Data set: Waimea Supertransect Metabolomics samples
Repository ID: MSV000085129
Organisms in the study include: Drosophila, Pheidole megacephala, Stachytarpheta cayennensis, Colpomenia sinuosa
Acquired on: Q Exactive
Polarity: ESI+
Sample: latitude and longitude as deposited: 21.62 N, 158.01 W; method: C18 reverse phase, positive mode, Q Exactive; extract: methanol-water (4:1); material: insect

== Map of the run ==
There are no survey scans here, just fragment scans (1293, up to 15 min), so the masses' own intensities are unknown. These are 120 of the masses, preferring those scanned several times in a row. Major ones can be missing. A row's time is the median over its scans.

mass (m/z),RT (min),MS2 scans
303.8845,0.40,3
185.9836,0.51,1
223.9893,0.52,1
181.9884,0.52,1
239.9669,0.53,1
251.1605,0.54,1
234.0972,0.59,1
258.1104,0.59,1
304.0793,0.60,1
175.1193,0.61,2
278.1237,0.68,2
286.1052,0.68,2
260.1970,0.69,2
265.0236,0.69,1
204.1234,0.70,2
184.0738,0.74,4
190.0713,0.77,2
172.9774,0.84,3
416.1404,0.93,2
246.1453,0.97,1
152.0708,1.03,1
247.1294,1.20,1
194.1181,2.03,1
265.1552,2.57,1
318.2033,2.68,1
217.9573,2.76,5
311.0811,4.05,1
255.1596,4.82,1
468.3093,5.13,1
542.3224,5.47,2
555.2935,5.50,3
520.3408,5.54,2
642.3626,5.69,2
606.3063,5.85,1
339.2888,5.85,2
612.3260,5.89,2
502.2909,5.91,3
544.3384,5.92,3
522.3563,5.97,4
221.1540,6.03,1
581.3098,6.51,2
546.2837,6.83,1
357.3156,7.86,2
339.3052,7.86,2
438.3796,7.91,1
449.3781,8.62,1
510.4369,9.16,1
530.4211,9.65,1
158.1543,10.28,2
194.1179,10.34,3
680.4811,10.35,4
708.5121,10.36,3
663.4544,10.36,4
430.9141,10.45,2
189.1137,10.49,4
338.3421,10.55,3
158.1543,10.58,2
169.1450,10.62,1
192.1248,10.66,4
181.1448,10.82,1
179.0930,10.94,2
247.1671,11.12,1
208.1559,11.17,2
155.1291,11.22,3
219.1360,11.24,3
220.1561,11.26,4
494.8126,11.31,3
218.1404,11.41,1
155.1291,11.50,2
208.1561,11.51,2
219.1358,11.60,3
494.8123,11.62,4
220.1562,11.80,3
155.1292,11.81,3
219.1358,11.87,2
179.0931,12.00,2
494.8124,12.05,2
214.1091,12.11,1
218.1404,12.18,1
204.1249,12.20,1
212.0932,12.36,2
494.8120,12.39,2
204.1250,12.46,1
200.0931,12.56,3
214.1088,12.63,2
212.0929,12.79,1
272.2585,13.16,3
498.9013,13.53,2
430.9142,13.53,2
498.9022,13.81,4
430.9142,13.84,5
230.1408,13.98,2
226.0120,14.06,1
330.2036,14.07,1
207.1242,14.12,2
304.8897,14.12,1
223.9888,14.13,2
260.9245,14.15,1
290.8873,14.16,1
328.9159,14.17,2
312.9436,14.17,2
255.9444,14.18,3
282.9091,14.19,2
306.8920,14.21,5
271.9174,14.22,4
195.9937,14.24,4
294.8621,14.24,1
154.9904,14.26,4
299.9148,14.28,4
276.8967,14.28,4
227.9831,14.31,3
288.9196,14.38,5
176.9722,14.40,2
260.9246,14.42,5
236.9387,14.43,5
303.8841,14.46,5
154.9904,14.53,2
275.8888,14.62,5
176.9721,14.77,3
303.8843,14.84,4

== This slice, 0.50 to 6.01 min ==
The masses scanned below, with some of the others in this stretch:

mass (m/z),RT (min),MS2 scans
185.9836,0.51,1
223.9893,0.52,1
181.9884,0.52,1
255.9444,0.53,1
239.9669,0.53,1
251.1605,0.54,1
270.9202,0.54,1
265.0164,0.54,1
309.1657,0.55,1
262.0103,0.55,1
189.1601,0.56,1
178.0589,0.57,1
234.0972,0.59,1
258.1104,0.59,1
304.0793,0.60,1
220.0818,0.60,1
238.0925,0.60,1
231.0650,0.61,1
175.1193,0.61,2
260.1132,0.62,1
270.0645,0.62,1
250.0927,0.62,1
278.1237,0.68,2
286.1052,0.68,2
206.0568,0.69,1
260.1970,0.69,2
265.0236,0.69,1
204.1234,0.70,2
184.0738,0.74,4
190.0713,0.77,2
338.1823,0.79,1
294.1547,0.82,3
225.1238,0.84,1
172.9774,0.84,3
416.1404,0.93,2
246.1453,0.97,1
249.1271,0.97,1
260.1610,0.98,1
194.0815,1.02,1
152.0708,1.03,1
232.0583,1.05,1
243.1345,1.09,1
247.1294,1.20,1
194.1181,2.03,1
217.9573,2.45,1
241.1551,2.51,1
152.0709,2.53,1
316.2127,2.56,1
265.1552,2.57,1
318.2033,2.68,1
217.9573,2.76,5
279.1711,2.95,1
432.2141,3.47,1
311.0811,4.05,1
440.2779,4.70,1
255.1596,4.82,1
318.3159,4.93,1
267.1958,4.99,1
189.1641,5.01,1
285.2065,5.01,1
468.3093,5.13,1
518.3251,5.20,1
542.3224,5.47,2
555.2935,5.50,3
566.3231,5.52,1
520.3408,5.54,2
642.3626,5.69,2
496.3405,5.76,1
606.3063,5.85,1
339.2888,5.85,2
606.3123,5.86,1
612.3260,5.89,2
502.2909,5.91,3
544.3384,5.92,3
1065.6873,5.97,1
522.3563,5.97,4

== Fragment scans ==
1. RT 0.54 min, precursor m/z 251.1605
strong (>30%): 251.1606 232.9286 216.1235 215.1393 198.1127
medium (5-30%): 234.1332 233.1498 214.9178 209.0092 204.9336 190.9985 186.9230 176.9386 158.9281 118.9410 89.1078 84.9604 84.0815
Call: C10H23N2O5+; most likely C10H22N2O5 as [M+H]+. No structure assigned.
Annotated peaks: 84.0815 = C5H10N+; 89.1078 = C4H13N2+; 198.1127 = C10H16NO3+ (2 H2O + NH3 lost); 215.1393 = C10H19N2O3+ (2 H2O lost); 216.1235 = C10H18NO4+ (H2O + NH3 lost); 233.1498 = C10H21N2O4+ (H2O lost); 251.1606 = C10H23N2O5+ (precursor)
Candidates for C10H22N2O5 [M+H]+, with the chance of each: NCCCCNCC(=O)C(O)C(O)C(O)CO (in silico) (7%); NCCCCNCC1(O)OC(CO)C(O)C1O (in silico) (3%); NCCCCNCC1(O)OCC(O)C(O)C1O (in silico) (3%); something else (87%)

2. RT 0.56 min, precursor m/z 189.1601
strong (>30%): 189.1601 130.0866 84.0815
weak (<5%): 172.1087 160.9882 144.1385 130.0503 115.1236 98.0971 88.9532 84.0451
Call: The ion is C9H21N2O2+.
Annotated peaks: 84.0815 = C5H10N+; 130.0866 = C6H12NO2+ (C3H9N lost); 144.1385 = C8H18NO+ (CH3NO lost); 189.1601 = C9H21N2O2+ (precursor)

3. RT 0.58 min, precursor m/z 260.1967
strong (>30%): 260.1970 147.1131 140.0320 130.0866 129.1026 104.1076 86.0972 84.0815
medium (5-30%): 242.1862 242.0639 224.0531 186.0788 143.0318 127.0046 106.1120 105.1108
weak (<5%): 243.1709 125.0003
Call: C12H26N3O3+; most likely C12H25N3O3 as [M+H]+. No structure assigned.
Annotated peaks: 84.0815 = C5H10N+; 86.0972 = C5H12N+; 104.1076 = C5H14NO+; 129.1026 = C6H13N2O+; 130.0866 = C6H12NO2+; 147.1131 = C6H15N2O2+; 243.1709 = C12H23N2O3+ (NH3 lost); 260.1970 = C12H26N3O3+ (precursor)
Candidates for C12H25N3O3 [M+H]+, with the chance of each: isoleucyl-lysine, CCC(C)C(N)C(=O)NC(CCCCN)C(=O)O (20%); leucyllysine, CC(C)CC(N)C(=O)NC(CCCCN)C(=O)O (12%); something else (68%)

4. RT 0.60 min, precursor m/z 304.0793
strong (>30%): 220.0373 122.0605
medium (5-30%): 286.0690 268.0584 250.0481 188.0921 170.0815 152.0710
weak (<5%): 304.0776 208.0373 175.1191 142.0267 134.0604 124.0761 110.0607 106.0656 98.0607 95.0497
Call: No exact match. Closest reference: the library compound, O=CC(NCC(O)COP(=O)(O)O)C(O)C(O)C(O)CO ([M+H]+ 334.0898), shifted by -30.0106 (-CH2O). So [M+H]+ of C8H18NO9P. Treat the relationship as a lead only.
Annotated peaks: 98.0607 = C5H8NO+; 106.0656 = C7H8N+; 110.0607 = C6H8NO+; 122.0605 = C7H8NO+; 124.0761 = C7H10NO+; 134.0604 = C8H8NO+; 142.0267 = C2H9NO4P+; 152.0710 = C8H10NO2+; 208.0373 = C6H11NO5P+; 220.0373 = C7H11NO5P+; 250.0481 = C8H13NO6P+ (3 H2O lost); 268.0584 = C8H15NO7P+ (2 H2O lost); 286.0690 = C8H17NO8P+ (H2O lost); 304.0776 = C8H19NO9P+ (precursor)

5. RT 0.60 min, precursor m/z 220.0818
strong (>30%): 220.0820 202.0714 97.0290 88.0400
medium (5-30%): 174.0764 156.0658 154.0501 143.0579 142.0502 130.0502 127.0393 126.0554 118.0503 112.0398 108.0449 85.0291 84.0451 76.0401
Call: The ion is C8H14NO6+. Class: Carboxylic acids and derivatives.
Annotated peaks: 76.0401 = C2H6NO2+; 84.0451 = C4H6NO+; 85.0291 = C4H5O2+; 88.0400 = C3H6NO2+; 97.0290 = C5H5O2+; 108.0449 = C6H6NO+; 112.0398 = C5H6NO2+; 118.0503 = C4H8NO3+; 126.0554 = C6H8NO2+ (C2H6O4 lost); 127.0393 = C6H7O3+ (C2H7NO3 lost); 130.0502 = C5H8NO3+ (C3H6O3 lost); 142.0502 = C6H8NO3+ (C2H6O3 lost); 154.0501 = C7H8NO3+; 156.0658 = C7H10NO3+ (CH2O2 + H2O lost); 174.0764 = C7H12NO4+ (CH2O2 lost); 202.0714 = C8H12NO5+ (H2O lost); 220.0820 = C8H14NO6+ (precursor)

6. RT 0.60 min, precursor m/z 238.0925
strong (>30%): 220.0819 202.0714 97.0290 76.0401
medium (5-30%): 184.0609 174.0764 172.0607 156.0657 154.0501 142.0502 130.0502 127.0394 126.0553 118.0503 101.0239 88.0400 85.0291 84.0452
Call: C8H16NO7+; most likely C8H15NO7 as [M+H]+. No structure assigned. Class: Carboxylic acids and derivatives.
Annotated peaks: 76.0401 = C2H6NO2+; 84.0452 = C4H6NO+; 85.0291 = C4H5O2+; 88.0400 = C3H6NO2+; 97.0290 = C5H5O2+; 101.0239 = C4H5O3+; 118.0503 = C4H8NO3+; 126.0553 = C6H8NO2+; 127.0394 = C6H7O3+; 130.0502 = C5H8NO3+; 142.0502 = C6H8NO3+; 154.0501 = C7H8NO3+; 156.0657 = C7H10NO3+; 172.0607 = C7H10NO4+; 174.0764 = C7H12NO4+ (CH2O2 + H2O lost); 184.0609 = C8H10NO4+ (3 H2O lost); 202.0714 = C8H12NO5+ (2 H2O lost); 220.0819 = C8H14NO6+ (H2O lost)

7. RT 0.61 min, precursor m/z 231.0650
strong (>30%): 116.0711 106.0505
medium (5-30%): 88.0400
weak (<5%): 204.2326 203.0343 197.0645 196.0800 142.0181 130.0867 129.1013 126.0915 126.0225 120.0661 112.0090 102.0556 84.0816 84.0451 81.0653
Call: Best ion formula, uncertain: C13H11O4+. May be an in-source fragment. Much of the strong signal is not assigned to this ion.

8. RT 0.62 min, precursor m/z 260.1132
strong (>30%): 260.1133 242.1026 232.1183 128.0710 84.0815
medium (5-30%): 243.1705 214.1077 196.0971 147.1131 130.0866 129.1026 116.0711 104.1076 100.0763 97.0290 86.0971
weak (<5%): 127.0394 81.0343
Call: The ion is C11H18NO6+.
Annotated peaks: 81.0343 = C5H5O+; 84.0815 = C5H10N+; 86.0971 = C5H12N+; 97.0290 = C5H5O2+; 100.0763 = C5H10NO+; 104.1076 = C5H14NO+; 116.0711 = C5H10NO2+; 128.0710 = C6H10NO2+; 130.0866 = C6H12NO2+; 196.0971 = C10H14NO3+ (CH2O2 + H2O lost); 214.1077 = C10H16NO4+ (CH2O2 lost); 232.1183 = C10H18NO5+ (CO lost); 242.1026 = C11H16NO5+ (H2O lost); 260.1133 = C11H18NO6+ (precursor)

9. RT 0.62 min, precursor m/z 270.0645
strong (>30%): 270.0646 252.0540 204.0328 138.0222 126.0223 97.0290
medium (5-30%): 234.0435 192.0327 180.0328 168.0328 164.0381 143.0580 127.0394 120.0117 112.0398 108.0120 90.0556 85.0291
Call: The ion is C8H16NO7S+. Class: Organic sulfonic acids and derivatives.
Annotated peaks: 85.0291 = C4H5O2+; 90.0556 = C3H8NO2+; 97.0290 = C5H5O2+; 108.0120 = C2H6NO2S+; 112.0398 = C5H6NO2+; 120.0117 = C3H6NO2S+; 126.0223 = C2H8NO3S+; 127.0394 = C6H7O3+; 138.0222 = C3H8NO3S+; 164.0381 = C5H10NO3S+; 168.0328 = C4H10NO4S+; 180.0328 = C5H10NO4S+ (C3H6O3 lost); 192.0327 = C6H10NO4S+ (C2H6O3 lost); 204.0328 = C7H10NO4S+; 234.0435 = C8H12NO5S+ (2 H2O lost); 252.0540 = C8H14NO6S+ (H2O lost); 270.0646 = C8H16NO7S+ (precursor)

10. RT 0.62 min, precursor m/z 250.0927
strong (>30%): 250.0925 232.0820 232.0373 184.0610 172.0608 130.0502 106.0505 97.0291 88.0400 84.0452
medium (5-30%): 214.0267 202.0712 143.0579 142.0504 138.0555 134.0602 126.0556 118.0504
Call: The ion is C9H16NO7+.
Annotated peaks: 84.0452 = C4H6NO+; 88.0400 = C3H6NO2+; 97.0291 = C5H5O2+; 106.0505 = C3H8NO3+; 118.0504 = C4H8NO3+; 126.0556 = C6H8NO2+; 130.0502 = C5H8NO3+; 134.0602 = C8H8NO+; 138.0555 = C7H8NO2+; 142.0504 = C6H8NO3+; 172.0608 = C7H10NO4+ (C2H6O3 lost); 184.0610 = C8H10NO4+; 202.0712 = C8H12NO5+ (CH4O2 lost); 232.0820 = C9H14NO6+ (H2O lost); 250.0925 = C9H16NO7+ (precursor)
Candidates for C9H17NO8 [M+H-H2O]+, with the chance of each: N-(1-Deoxy-1-fructosyl)serine, O=C(O)C(CO)NCC1(O)OC(CO)C(O)C1O (6%); O=C(O)C(CO)NCC(=O)C(O)C(O)C(O)CO (5%); O=C(O)C(CO)NCC1(O)OCC(O)C(O)C1O (5%); O=CC(NC(CO)C(=O)O)C(O)C(O)C(O)CO (in silico) (3%); something else (81%)

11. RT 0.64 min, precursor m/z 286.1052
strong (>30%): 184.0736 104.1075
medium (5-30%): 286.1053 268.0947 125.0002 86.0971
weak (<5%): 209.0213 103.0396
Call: The ion is C9H21NO7P+. Class: Glycerophospholipids.
Annotated peaks: 86.0971 = C5H12N+; 104.1075 = C5H14NO+; 125.0002 = C2H6O4P+; 184.0736 = C5H15NO4P+; 268.0947 = C9H19NO6P+ (H2O lost); 286.1053 = C9H21NO7P+ (precursor)
Candidates, with the chance of each: alpha-lysophosphatidylcholine, C[N+](C)(C)CCOP(=O)(O)OCC(CO)OC=O as [M+H]+ (23%); C[N+](C)(C)CCOP(=O)([O-])OCC(O)COC=O as [M+H]+ (in silico) (14%); something else (63%)

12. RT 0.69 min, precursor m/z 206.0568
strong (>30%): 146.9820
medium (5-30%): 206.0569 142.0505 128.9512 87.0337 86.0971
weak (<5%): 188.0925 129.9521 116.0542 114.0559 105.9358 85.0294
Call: Likely Phosphocholine, C[N+](C)(C)CCOP(=O)([O-])O (C5H14NO4P, [M+Na]+). Class: Organic phosphoric acids and derivatives.
Annotated peaks: 86.0971 = C5H12N+; 146.9820 = C2H5NaO4P+ (C3H9N lost); 206.0569 = C5H14NNaO4P+ (precursor)
Candidates for C5H14NO4P [M+Na]+, with the chance of each: Phosphocholine, C[N+](C)(C)CCOP(=O)([O-])O (71%); something else (29%)

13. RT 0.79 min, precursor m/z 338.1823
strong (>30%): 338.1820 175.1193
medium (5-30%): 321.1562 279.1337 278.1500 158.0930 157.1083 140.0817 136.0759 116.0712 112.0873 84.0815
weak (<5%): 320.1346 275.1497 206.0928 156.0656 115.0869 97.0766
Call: C15H24N5O4+; most likely C15H23N5O4 as [M+H]+. No structure assigned. Class: Carboxylic acids and derivatives.
Annotated peaks: 84.0815 = C5H10N+; 97.0766 = C5H9N2+; 112.0873 = C5H10N3+; 115.0869 = C5H11N2O+; 116.0712 = C5H10NO2+; 136.0759 = C8H10NO+; 140.0817 = C6H10N3O+; 156.0656 = C7H10NO3+; 157.1083 = C6H13N4O+; 158.0930 = C6H12N3O2+; 175.1193 = C6H15N4O2+; 206.0928 = C10H12N3O2+; 279.1337 = C12H17N5O3+•; 321.1562 = C15H21N4O4+ (NH3 lost); 338.1820 = C15H24N5O4+ (precursor)
Candidates for C15H23N5O4 [M+H]+, with the chance of each: Arginyltyrosine, N=C(N)NCCCC(N)C(=O)NC(Cc1ccc(O)cc1)C(=O)O (44%); Kyotorphin, N=C(N)NCCCC(NC(=O)C(N)Cc1ccc(O)cc1)C(=O)O (25%); something else (31%)

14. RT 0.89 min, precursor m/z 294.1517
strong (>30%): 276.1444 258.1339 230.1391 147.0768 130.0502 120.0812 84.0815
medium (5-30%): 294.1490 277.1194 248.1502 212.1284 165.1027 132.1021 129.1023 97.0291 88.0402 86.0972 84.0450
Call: By mass alone: 120.0812 C8H10N+, 97.0291 C5H5O2+, 88.0402 C3H6NO2+, 86.0972 C5H12N+, 84.0815 C5H10N+, 84.0450 C4H6NO+. Possible markers: 120.0812 (phenylalanine immonium), 86.0972 (leucine or isoleucine immonium), 84.0815 (lysine or pipecolate immonium). No confident formula. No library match.

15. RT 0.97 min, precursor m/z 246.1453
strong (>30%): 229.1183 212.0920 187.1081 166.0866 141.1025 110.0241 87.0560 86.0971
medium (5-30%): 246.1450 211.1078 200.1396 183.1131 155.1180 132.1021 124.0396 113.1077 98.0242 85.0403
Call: C10H20N3O4+; most likely C10H19N3O4 as [M+H]+. No structure assigned.
Annotated peaks: 85.0403 = C3H5N2O+; 86.0971 = C5H12N+; 87.0560 = C3H7N2O+; 98.0242 = C4H4NO2+; 110.0241 = C5H4NO2+; 113.1077 = C6H13N2+; 124.0396 = C6H6NO2+; 132.1021 = C6H14NO2+; 141.1025 = C7H13N2O+; 155.1180 = C8H15N2O+ (C2H5NO3 lost); 166.0866 = C9H12NO2+; 183.1131 = C9H15N2O2+ (CH5NO2 lost); 187.1081 = C8H15N2O3+ (C2H5NO lost); 200.1396 = C9H18N3O2+ (CH2O2 lost); 211.1078 = C10H15N2O3+ (H2O + NH3 lost); 246.1450 = C10H20N3O4+ (precursor)
Candidates for C10H19N3O4 [M+H]+, with the chance of each: Asparaginyl-Isoleucine, CCC(C)C(NC(=O)C(N)CC(N)=O)C(=O)O (18%); Asn-Leu, CC(C)CC(NC(=O)C(N)CC(N)=O)C(=O)O (4%); something else (78%)

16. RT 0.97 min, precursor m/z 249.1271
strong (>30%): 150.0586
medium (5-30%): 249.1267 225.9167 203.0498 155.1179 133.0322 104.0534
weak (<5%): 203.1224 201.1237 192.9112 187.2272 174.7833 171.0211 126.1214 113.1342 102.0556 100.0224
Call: C10H21N2O3S+; most likely C10H20N2O3S as [M+H]+. No structure assigned. Class: Carboxylic acids and derivatives.
Annotated peaks: 104.0534 = C4H10NS+; 133.0322 = C5H9O2S+; 150.0586 = C5H12NO2S+ (C5H9NO lost); 155.1179 = C8H15N2O+ (C2H6O2S lost); 249.1267 = C10H21N2O3S+ (precursor)
Candidates for C10H20N2O3S [M+H]+, with the chance of each: CSCCC(NC(=O)C(N)C(C)C)C(=O)O (10%); something else (90%)

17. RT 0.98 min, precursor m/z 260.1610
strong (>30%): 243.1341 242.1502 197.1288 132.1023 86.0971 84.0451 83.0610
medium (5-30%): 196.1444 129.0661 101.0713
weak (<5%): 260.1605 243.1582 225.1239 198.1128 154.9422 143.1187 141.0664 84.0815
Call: C11H22N3O4+; most likely C11H21N3O4 as [M+H]+. No structure assigned. Class: Carboxylic acids and derivatives.
Annotated peaks: 83.0610 = C4H7N2+; 84.0451 = C4H6NO+; 84.0815 = C5H10N+; 86.0971 = C5H12N+; 101.0713 = C4H9N2O+; 129.0661 = C5H9N2O2+; 132.1023 = C6H14NO2+; 141.0664 = C6H9N2O2+; 197.1288 = C10H17N2O2+ (CH5NO2 lost); 225.1239 = C11H17N2O3+ (H2O + NH3 lost); 242.1502 = C11H20N3O3+ (H2O lost); 243.1341 = C11H19N2O4+ (NH3 lost); 260.1605 = C11H22N3O4+ (precursor)
Candidates for C11H21N3O4 [M+H]+, with the chance of each: Gln-Ile, CCC(C)C(NC(=O)C(N)CCC(N)=O)C(=O)O (10%); Gln-Leu, CC(C)CC(NC(=O)C(N)CCC(N)=O)C(=O)O (6%); something else (84%)

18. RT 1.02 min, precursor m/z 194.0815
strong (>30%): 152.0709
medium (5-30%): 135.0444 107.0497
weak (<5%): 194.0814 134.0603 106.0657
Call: The ion is C10H12NO3+.
Annotated peaks: 107.0497 = C7H7O+ (C3H5NO2 lost); 135.0444 = C8H7O2+ (C2H5NO lost); 152.0709 = C8H10NO2+ (C2H2O lost); 194.0814 = C10H12NO3+ (precursor)

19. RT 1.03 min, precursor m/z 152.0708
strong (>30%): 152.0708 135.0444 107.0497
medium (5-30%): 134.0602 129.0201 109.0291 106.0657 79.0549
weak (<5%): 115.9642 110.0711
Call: The ion is C8H10NO2+.
Annotated peaks: 79.0549 = C6H7+ (C2H3NO2 lost); 106.0657 = C7H8N+ (CH2O2 lost); 107.0497 = C7H7O+ (CH3NO lost); 109.0291 = C6H5O2+ (C2H5N lost); 134.0602 = C8H8NO+ (H2O lost); 135.0444 = C8H7O2+ (NH3 lost); 152.0708 = C8H10NO2+ (precursor)

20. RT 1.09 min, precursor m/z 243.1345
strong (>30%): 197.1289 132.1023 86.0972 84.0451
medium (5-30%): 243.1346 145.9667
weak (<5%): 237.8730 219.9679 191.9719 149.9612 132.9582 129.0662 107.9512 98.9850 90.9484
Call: The ion is C11H19N2O4+. Class: Carboxylic acids and derivatives.
Annotated peaks: 84.0451 = C4H6NO+; 86.0972 = C5H12N+; 129.0662 = C5H9N2O2+; 132.1023 = C6H14NO2+; 197.1289 = C10H17N2O2+ (CH2O2 lost); 243.1346 = C11H19N2O4+ (precursor)

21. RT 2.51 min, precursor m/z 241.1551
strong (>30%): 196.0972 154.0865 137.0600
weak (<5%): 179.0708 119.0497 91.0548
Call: C12H21N2O3+; most likely C12H17NO3 as [M+NH4]+. No structure assigned. Class: Phenols.
Annotated peaks: 91.0548 = C7H7+; 137.0600 = C8H9O2+; 154.0865 = C8H12NO2+ (C4H9NO lost); 196.0972 = C10H14NO3+ (C2H7N lost)
Candidates for C12H17NO3 [M+NH4]+, with the chance of each: N-[2-(3,4-dihydroxyphenyl)ethyl]butanamide, CCCC(=O)NCCc1ccc(O)c(O)c1 (in silico) (21%); something else (79%)

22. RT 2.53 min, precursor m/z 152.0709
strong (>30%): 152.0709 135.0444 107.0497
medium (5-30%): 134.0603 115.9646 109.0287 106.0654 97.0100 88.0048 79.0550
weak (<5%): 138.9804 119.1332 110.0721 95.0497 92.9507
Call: The ion is C8H10NO2+.
Annotated peaks: 79.0550 = C6H7+ (C2H3NO2 lost); 95.0497 = C6H7O+ (C2H3NO lost); 106.0654 = C7H8N+ (CH2O2 lost); 107.0497 = C7H7O+ (CH3NO lost); 109.0287 = C6H5O2+ (C2H5N lost); 134.0603 = C8H8NO+ (H2O lost); 135.0444 = C8H7O2+ (NH3 lost); 152.0709 = C8H10NO2+ (precursor)

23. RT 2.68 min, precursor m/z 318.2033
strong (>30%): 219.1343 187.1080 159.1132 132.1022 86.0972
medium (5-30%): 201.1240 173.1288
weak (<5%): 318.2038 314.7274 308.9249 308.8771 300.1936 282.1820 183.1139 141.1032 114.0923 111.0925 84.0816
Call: C14H28N3O5+; most likely C14H27N3O5 as [M+H]+. No structure assigned. Class: Polypeptides.
Annotated peaks: 86.0972 = C5H12N+; 132.1022 = C6H14NO2+; 141.1032 = C7H13N2O+; 159.1132 = C7H15N2O2+; 173.1288 = C8H17N2O2+; 187.1080 = C8H15N2O3+; 201.1240 = C9H17N2O3+; 219.1343 = C9H19N2O4+ (C5H9NO lost); 318.2038 = C14H28N3O5+ (precursor)

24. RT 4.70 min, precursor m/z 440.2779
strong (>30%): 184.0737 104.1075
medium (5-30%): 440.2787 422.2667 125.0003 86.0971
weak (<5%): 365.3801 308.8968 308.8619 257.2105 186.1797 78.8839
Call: Fragments are those of a lysophosphatidylcholine. Mass fits LPC 12:0, C20H42NO7P, as [M+H]+.
Annotated peaks: 86.0971 = C5H12N+; 104.1075 = C5H14NO+; 125.0003 = C2H6O4P+; 184.0737 = C5H15NO4P+; 440.2787 = C20H43NO7P+ (precursor)

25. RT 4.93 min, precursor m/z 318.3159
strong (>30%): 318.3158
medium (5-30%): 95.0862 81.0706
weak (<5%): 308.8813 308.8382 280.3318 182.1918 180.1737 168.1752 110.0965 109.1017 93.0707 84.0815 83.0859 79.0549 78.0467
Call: The ion is C22H40N+.
Annotated peaks: 79.0549 = C6H7+; 81.0706 = C6H9+; 83.0859 = C6H11+; 84.0815 = C5H10N+; 93.0707 = C7H9+; 95.0862 = C7H11+; 109.1017 = C8H13+; 110.0965 = C7H12N+; 168.1752 = C11H22N+; 182.1918 = C12H24N+; 318.3158 = C22H40N+ (precursor)

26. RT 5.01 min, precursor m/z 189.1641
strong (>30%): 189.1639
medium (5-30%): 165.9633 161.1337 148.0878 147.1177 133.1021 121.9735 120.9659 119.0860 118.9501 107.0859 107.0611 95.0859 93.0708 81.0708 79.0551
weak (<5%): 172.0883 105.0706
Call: The ion is C14H21+.
Annotated peaks: 79.0551 = C6H7+; 81.0708 = C6H9+; 93.0708 = C7H9+ (C7H12 lost); 95.0859 = C7H11+ (C7H10 lost); 105.0706 = C8H9+ (C6H12 lost); 107.0859 = C8H11+ (C6H10 lost); 119.0860 = C9H11+ (C5H10 lost); 133.1021 = C10H13+ (C4H8 lost); 147.1177 = C11H15+ (C3H6 lost); 161.1337 = C12H17+ (C2H4 lost); 189.1639 = C14H21+ (precursor)

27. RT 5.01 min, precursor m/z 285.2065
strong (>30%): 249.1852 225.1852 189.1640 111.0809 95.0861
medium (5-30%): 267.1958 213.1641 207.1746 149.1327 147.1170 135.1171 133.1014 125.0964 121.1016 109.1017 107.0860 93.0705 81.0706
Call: The ion is C16H29O4+.
Annotated peaks: 81.0706 = C6H9+; 93.0705 = C7H9+; 95.0861 = C7H11+; 107.0860 = C8H11+; 109.1017 = C8H13+; 111.0809 = C7H11O+; 121.1016 = C9H13+; 125.0964 = C8H13O+; 133.1014 = C10H13+; 135.1171 = C10H15+; 147.1170 = C11H15+; 149.1327 = C11H17+; 189.1640 = C14H21+; 207.1746 = C14H23O+ (C2H6O3 lost); 213.1641 = C16H21+; 225.1852 = C14H25O2+ (C2H4O2 lost); 249.1852 = C16H25O2+ (2 H2O lost); 267.1958 = C16H27O3+ (H2O lost)

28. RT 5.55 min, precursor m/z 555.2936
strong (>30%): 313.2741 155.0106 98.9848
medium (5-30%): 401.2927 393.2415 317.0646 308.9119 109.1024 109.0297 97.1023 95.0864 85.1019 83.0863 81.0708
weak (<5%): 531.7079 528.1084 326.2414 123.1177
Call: Likely the lipid LPI 16:0 (C25H49O12P, [M+H-H2O]+).
Annotated peaks: 81.0708 = C6H9+; 83.0863 = C6H11+; 85.1019 = C6H13+; 95.0864 = C7H11+; 97.1023 = C7H13+; 98.9848 = H4O4P+; 109.0297 = C6H5O2+; 109.1024 = C8H13+; 123.1177 = C9H15+; 155.0106 = C3H8O5P+; 313.2741 = C19H37O3+; 317.0646 = C9H18O10P+; 393.2415 = C19H38O6P+; 401.2927 = C22H41O6+

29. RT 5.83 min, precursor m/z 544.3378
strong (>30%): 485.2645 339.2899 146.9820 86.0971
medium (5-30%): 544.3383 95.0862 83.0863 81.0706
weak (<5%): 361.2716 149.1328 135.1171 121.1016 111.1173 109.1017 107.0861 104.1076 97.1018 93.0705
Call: The ion is C26H52NNaO7P+. Class: Glycerophospholipids.
Annotated peaks: 81.0706 = C6H9+; 83.0863 = C6H11+; 86.0971 = C5H12N+; 95.0862 = C7H11+; 97.1018 = C7H13+; 121.1016 = C9H13+; 135.1171 = C10H15+; 146.9820 = C2H5NaO4P+; 485.2645 = C23H43NaO7P+ (C3H9N lost); 544.3383 = C26H52NNaO7P+ (precursor)

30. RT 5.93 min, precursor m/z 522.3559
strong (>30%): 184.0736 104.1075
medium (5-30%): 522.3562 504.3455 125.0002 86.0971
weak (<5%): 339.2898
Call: lysophosphatidylcholine; LPC 18:1; C26H52NO7P; [M+H]+.
Annotated peaks: 86.0971 = C5H12N+; 104.1075 = C5H14NO+; 125.0002 = C2H6O4P+; 184.0736 = C5H15NO4P+; 504.3455 = C26H51NO6P+ (H2O lost); 522.3562 = C26H53NO7P+ (precursor)

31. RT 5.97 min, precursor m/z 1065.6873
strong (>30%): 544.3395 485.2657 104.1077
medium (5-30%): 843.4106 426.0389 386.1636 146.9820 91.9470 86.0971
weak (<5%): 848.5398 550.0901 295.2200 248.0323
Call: Comes out with scan 30, and together they fit one molecule, C26H52NO7P, as [M+H]+ there and [2M+Na]+ here. The ion is then C52H104N2NaO14P2+.
Annotated peaks: 86.0971 = C5H12N+; 104.1077 = C5H14NO+; 146.9820 = C2H5NaO4P+; 386.1636 = C16H31NNaO4P2+; 848.5398 = C38H85NNaO13P2+

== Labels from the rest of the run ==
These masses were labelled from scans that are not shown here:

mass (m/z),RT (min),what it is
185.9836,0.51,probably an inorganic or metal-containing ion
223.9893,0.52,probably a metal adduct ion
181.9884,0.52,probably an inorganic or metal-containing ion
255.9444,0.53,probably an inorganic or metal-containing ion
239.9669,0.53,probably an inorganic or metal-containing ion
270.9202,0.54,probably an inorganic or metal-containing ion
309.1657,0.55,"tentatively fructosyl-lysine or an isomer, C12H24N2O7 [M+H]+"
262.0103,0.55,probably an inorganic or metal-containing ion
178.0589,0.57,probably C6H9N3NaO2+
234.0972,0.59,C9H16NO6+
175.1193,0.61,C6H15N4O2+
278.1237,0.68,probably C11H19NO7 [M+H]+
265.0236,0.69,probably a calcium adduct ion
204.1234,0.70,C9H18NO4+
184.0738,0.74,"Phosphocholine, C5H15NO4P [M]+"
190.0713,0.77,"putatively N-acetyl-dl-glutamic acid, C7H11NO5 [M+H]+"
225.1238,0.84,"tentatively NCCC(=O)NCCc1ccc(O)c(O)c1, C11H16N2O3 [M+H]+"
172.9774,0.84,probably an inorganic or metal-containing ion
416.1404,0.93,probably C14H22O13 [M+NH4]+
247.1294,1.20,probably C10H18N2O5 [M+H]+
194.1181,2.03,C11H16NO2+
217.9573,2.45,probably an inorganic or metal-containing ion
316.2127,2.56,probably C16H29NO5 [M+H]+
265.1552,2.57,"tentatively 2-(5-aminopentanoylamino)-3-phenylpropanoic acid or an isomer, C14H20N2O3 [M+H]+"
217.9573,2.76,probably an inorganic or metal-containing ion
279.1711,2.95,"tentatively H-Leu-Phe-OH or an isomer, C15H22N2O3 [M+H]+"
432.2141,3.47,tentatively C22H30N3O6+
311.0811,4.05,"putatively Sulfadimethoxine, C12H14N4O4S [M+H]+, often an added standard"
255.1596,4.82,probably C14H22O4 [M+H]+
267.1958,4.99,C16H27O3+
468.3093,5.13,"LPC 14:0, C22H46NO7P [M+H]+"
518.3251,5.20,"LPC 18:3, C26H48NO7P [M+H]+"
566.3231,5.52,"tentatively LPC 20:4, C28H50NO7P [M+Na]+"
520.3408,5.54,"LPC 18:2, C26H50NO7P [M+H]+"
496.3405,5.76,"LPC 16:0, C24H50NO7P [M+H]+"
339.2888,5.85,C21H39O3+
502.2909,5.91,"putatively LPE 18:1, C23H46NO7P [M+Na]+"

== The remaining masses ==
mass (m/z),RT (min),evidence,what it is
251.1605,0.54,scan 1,probably C10H22N2O5 [M+H]+
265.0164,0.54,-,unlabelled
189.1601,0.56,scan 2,C9H21N2O2+
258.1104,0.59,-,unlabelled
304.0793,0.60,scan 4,probably C8H18NO9P [M+H]+
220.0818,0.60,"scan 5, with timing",probably [M+H-H2O]+ of the molecule that gives 238.0925 (C8H15NO7)
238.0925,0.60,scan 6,probably C8H15NO7 [M+H]+
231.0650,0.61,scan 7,tentatively C13H11O4+ (the spectrum may be mixed)
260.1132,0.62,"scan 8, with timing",probably [M+H-H2O]+ of the molecule that gives 278.1237 (C11H19NO7)
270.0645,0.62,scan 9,C8H16NO7S+
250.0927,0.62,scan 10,C9H16NO7+
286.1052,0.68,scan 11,C9H21NO7P+
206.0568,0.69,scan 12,"likely Phosphocholine, C5H14NO4P [M+Na]+"
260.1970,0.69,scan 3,probably C12H25N3O3 [M+H]+
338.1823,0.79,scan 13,probably C15H23N5O4 [M+H]+
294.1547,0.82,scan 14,unlabelled
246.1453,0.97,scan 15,probably C10H19N3O4 [M+H]+
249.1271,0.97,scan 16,probably C10H20N2O3S [M+H]+
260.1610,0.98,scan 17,probably C11H21N3O4 [M+H]+
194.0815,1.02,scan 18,C10H12NO3+
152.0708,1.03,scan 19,C8H10NO2+
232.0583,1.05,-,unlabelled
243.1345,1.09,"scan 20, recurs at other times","C11H19N2O4+ (perhaps background, or a peak's tail)"
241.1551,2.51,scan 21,probably C12H17NO3 [M+NH4]+
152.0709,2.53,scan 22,C8H10NO2+
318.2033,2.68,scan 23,probably C14H27N3O5 [M+H]+
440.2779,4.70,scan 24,"LPC 12:0, C20H42NO7P [M+H]+"
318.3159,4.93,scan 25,C22H40N+
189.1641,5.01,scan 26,C14H21+
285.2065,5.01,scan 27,C16H29O4+
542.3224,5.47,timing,probably [M+Na]+ of the molecule that gives 520.3408 (LPC 18:2)
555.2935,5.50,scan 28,"likely LPI 16:0, C25H49O12P [M+H-H2O]+"
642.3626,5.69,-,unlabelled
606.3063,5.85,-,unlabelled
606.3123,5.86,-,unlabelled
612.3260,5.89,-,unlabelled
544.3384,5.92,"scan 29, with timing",probably [M+Na]+ of the molecule that gives 522.3563 (LPC 18:1)
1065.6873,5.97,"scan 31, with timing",probably [2M+Na]+ of the molecule that gives 522.3563 (LPC 18:1)
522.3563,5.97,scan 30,"LPC 18:1, C26H52NO7P [M+H]+"

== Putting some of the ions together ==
- At 0.60 min, 2 masses probably come from one molecule, C8H15NO7: 238.0925 [M+H]+ and 220.0818 [M+H-H2O]+.
- At 0.68 min, 2 masses probably come from one molecule, C11H19NO7: 278.1237 [M+H]+ and 260.1132 [M+H-H2O]+.
- At 5.54 min, 2 masses probably come from one molecule, LPC 18:2 (C26H50NO7P): 520.3408 [M+H]+ and 542.3224 [M+Na]+.
- At 5.97 min, 3 masses probably come from one molecule, LPC 18:1 (C26H52NO7P): 522.3563 [M+H]+, 544.3384 [M+Na]+ and 1065.6873 [2M+Na]+.